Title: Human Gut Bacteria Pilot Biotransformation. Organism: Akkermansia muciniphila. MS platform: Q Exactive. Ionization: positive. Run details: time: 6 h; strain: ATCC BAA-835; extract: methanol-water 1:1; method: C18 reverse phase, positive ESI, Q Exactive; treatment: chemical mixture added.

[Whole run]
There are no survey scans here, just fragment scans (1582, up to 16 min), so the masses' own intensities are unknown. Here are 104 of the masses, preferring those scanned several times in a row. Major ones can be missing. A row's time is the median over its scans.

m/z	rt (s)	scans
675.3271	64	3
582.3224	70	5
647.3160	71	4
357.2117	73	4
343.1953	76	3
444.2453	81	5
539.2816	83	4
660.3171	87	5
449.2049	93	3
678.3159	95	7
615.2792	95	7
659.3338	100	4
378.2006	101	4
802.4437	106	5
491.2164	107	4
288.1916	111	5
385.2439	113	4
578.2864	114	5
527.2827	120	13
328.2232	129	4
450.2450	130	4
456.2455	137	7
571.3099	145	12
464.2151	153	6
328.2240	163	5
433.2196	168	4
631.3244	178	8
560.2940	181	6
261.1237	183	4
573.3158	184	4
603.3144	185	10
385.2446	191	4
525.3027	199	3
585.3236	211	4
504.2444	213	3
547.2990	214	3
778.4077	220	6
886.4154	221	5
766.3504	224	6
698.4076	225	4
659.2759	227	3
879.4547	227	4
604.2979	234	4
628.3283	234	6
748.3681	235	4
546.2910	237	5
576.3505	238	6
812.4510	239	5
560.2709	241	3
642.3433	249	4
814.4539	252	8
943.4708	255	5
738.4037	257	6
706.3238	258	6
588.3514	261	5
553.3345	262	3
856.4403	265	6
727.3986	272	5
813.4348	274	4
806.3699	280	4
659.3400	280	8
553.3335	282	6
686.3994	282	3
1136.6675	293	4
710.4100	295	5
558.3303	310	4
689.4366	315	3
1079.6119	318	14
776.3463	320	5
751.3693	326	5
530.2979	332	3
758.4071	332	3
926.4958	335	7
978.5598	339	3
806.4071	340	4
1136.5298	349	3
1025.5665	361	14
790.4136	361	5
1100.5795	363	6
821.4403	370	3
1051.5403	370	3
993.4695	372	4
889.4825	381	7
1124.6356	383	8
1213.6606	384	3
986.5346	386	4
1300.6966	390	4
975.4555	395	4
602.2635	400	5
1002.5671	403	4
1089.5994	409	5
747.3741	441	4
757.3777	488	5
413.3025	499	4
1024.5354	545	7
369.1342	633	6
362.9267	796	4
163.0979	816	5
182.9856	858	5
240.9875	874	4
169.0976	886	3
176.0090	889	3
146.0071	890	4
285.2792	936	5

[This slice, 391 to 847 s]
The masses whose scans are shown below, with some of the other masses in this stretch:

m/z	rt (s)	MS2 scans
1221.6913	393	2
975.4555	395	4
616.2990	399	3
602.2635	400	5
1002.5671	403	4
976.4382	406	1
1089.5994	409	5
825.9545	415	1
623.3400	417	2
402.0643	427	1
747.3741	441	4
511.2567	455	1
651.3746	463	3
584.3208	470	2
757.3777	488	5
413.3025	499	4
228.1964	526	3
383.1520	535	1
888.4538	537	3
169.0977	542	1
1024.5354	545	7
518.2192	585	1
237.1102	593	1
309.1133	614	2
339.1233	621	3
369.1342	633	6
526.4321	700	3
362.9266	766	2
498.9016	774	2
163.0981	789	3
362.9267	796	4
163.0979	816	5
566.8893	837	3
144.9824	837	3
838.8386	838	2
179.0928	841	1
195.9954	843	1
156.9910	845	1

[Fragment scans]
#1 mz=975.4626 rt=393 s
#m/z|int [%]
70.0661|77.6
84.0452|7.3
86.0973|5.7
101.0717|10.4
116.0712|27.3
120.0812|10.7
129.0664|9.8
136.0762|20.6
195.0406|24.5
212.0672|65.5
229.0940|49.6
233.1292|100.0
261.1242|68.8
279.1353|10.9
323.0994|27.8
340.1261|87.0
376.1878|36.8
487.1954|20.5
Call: Tentative composition C47H63N10O13+. Confidence 0.86.
Peak formulas, by exact mass:
70.0661 = C4H8N+
84.0452 = C4H6NO+
86.0973 = C5H12N+
101.0717 = C4H9N2O+
116.0712 = C5H10NO2+
120.0812 = C8H10N+
129.0664 = C5H9N2O2+
136.0762 = C8H10NO+
233.1292 = C13H17N2O2+
261.1242 = C14H17N2O3+

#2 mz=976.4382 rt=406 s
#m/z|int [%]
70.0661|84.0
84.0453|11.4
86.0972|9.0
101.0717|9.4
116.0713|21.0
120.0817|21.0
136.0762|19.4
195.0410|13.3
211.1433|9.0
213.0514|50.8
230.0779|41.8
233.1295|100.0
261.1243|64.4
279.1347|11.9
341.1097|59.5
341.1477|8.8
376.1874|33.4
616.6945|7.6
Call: Tentative composition C47H62N9O14+. Confidence 0.72. Class: Polypeptides.
Peak formulas, by exact mass:
70.0661 = C4H8N+
84.0453 = C4H6NO+
86.0972 = C5H12N+
101.0717 = C4H9N2O+
116.0713 = C5H10NO2+
120.0817 = C8H10N+
136.0762 = C8H10NO+
233.1295 = C13H17N2O2+
261.1243 = C14H17N2O3+

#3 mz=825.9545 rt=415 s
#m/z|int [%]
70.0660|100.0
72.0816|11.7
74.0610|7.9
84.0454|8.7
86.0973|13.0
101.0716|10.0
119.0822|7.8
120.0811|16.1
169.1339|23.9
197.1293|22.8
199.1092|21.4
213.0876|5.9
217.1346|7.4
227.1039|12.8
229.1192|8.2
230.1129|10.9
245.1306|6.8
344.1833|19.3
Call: Low-mass fragments fit 120.0811 C8H10N+, 101.0716 C4H9N2O+, 86.0973 C5H12N+, 84.0454 C4H6NO+, 74.0610 C3H8NO+, 72.0816 C4H10N+, 70.0660 C4H8N+.

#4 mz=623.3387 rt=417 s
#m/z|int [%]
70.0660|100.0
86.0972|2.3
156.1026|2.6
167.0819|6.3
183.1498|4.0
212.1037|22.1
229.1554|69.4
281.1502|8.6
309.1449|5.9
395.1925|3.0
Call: Tentative composition C29H47N6O9+. Confidence 0.81.
Peak formulas, by exact mass:
70.0660 = C4H8N+
167.0819 = C8H11N2O2+
212.1037 = C9H14N3O3+
229.1554 = C11H21N2O3+

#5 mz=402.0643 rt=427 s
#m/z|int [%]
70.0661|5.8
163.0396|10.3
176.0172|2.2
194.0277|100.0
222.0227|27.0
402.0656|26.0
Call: Ion C19H16NO7S+, likely [M+H]+ of C19H15NO7S; structure open. Confidence 0.72.
Peak formulas, by exact mass:
70.0661 = C4H8N+
163.0396 = C9H7O3+
194.0277 = C9H8NO2S+
222.0227 = C10H8NO3S+ (loss of C9H8O4)
402.0656 = C19H16NO7S+ precursor

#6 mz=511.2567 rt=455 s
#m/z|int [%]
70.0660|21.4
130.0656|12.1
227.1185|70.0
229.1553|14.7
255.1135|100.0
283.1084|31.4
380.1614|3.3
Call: Ion C27H35N4O6+, likely [M+H]+ of C27H34N4O6; structure open. A better scan would help confirm this. Confidence 0.90.
Peak formulas, by exact mass:
70.0660 = C4H8N+
130.0656 = C9H8N+
227.1185 = C14H15N2O+
229.1553 = C11H21N2O3+
255.1135 = C15H15N2O2+
283.1084 = C16H15N2O3+

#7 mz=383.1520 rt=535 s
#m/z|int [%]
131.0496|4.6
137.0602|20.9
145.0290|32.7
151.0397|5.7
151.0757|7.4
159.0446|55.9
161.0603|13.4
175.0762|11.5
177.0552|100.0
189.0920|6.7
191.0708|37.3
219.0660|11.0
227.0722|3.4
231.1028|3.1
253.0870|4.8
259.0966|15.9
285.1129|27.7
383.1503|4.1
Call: [M+H]+ of C22H22O6; a weak lead is COc1cc(C=CC(=O)CC(=O)C=Cc2ccc(OC)c(OC)c2)ccc1O or something close to it. Confidence 0.52.
Peak formulas, by exact mass:
131.0496 = C9H7O+
137.0602 = C8H9O2+
145.0290 = C9H5O2+
151.0397 = C8H7O3+
151.0757 = C9H11O2+
159.0446 = C10H7O2+
161.0603 = C10H9O2+
175.0762 = C11H11O2+
177.0552 = C10H9O3+
189.0920 = C12H13O2+ (loss of C10H10O4)
191.0708 = C11H11O3+ (loss of C11H12O3)
219.0660 = C12H11O4+ (loss of C10H12O2)
253.0870 = C16H13O3+ (loss of C6H10O3)
259.0966 = C15H15O4+ (loss of C7H8O2)
285.1129 = C17H17O4+ (loss of C5H6O2)
383.1503 = C22H23O6+ precursor
Possible structures for C22H22O6 [M+H]+ (probability):
COc1cc(C=CC(=O)CC(=O)C=Cc2ccc(OC)c(OC)c2)ccc1O: 0.19
COc1cc(C=CC(=O)CC(=O)C=Cc2cc(C)c(O)c(OC)c2)ccc1O: 0.17
1,8-bis(4-hydroxy-3-methoxyphenyl)octa-1,6-diene-3,5-dione, COc1cc(C=CC(=O)CC(=O)C=CCc2ccc(O)c(OC)c2)ccc1O: 0.10
COC1=CC(C=CC(=O)C=C(O)C=Cc2ccc(O)c(OC)c2)=CCC=C1O: 0.05
COc1cc(C=CC(=O)CC(=O)C(C)=Cc2ccc(O)c(OC)c2)ccc1O (in silico): 0.03
something else: 0.46

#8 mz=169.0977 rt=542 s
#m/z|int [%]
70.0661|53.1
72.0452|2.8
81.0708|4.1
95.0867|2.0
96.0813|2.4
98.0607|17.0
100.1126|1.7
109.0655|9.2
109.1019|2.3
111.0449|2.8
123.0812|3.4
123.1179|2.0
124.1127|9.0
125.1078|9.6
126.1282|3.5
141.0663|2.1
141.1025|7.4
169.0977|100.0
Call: [M+H]+ of C8H12N2O2; best candidate, uncertain: Cyclo(-Ala-Pro), CC1N=C(O)C2CCCN2C1=O. Confidence 0.58. Class: Carboxylic acids and derivatives.
Peak formulas, by exact mass:
70.0661 = C4H8N+ (loss of C4H5NO2)
72.0452 = C3H6NO+ (loss of C5H7NO)
81.0708 = C6H9+ (loss of C2H4N2O2)
96.0813 = C6H10N+ (loss of C2H3NO2)
98.0607 = C5H8NO+ (loss of C3H5NO)
109.0655 = C7H9O+ (loss of CH4N2O)
111.0449 = C6H7O2+ (loss of C2H6N2)
125.1078 = C7H13N2+ (loss of CO2)
141.1025 = C7H13N2O+ (loss of CO)
169.0977 = C8H13N2O2+ precursor
Possible structures for C8H12N2O2 [M+H]+ (probability):
Cyclo(-Ala-Pro), CC1N=C(O)C2CCCN2C1=O: 0.58
something else: 0.42

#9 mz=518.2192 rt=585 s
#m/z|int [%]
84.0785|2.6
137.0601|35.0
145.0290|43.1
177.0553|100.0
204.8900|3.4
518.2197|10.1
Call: Candidate ion formulas, none certain: C30H32NO7+, score 0.08.

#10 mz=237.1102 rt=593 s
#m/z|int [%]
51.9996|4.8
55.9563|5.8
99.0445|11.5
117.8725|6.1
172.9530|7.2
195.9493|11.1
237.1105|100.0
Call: Reads as inorganic or metal-containing ion. A better scan would help confirm this. Confidence 0.78.

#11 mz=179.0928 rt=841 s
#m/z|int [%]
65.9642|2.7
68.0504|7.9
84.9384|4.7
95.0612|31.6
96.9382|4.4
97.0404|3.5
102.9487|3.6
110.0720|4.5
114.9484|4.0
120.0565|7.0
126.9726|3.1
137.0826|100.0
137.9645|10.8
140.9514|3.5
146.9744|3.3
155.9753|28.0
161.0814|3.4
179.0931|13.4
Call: Ion C8H11N4O+, likely [M+H]+ of C8H10N4O; structure open. A better scan would help confirm this. Confidence 0.85.
Peak formulas, by exact mass:
68.0504 = C4H6N+ (loss of C4H5N3O)
95.0612 = C5H7N2+ (loss of C3H4N2O)
110.0720 = C5H8N3+ (loss of C3H3NO)
120.0565 = C6H6N3+ (loss of C2H5NO)
137.0826 = C6H9N4+ (loss of C2H2O)
179.0931 = C8H11N4O+ precursor

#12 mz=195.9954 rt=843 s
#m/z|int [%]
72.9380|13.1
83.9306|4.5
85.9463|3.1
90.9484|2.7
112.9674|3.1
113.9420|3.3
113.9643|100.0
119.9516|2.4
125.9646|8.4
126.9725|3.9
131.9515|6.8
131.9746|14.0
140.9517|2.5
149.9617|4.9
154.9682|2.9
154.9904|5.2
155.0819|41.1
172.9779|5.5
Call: Reads as inorganic or metal-containing ion. Confidence 0.80.

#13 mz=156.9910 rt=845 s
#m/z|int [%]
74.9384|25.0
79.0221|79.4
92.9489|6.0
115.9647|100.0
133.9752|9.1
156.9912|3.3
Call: Reads as inorganic or metal-containing ion. Confidence 0.80.

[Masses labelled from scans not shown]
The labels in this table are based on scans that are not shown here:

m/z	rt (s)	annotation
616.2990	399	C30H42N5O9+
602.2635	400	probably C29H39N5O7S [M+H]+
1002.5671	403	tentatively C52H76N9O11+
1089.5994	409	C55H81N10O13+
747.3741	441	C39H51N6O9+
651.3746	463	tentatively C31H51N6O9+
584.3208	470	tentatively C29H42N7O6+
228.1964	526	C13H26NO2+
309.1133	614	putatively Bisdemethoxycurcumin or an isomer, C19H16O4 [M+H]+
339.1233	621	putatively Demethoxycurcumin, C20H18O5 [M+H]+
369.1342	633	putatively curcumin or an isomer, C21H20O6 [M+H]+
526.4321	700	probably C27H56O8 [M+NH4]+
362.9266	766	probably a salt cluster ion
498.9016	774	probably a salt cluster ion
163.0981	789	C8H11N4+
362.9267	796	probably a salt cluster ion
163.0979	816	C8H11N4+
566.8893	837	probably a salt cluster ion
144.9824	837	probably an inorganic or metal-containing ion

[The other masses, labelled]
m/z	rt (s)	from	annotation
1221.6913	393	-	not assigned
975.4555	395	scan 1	tentatively C47H63N10O13+
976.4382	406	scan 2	tentatively C47H62N9O14+
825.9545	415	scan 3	not assigned
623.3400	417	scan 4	tentatively C29H47N6O9+
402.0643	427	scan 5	probably C19H15NO7S [M+H]+
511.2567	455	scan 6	probably C27H34N4O6 [M+H]+
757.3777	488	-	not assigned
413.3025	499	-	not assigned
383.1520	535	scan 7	tentatively COc1cc(C=CC(=O)CC(=O)C=Cc2ccc(OC)c(OC)c2)ccc1O or an isomer, C22H22O6 [M+H]+
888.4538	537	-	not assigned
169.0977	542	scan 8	tentatively Cyclo(-Ala-Pro), C8H12N2O2 [M+H]+
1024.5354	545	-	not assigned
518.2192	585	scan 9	not assigned
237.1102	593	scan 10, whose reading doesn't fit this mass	not assigned
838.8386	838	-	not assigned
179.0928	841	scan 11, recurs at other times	probably C8H10N4O [M+H]+ (perhaps background, or a peak's tail)
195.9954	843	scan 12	probably an inorganic or metal-containing ion
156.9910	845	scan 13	probably an inorganic or metal-containing ion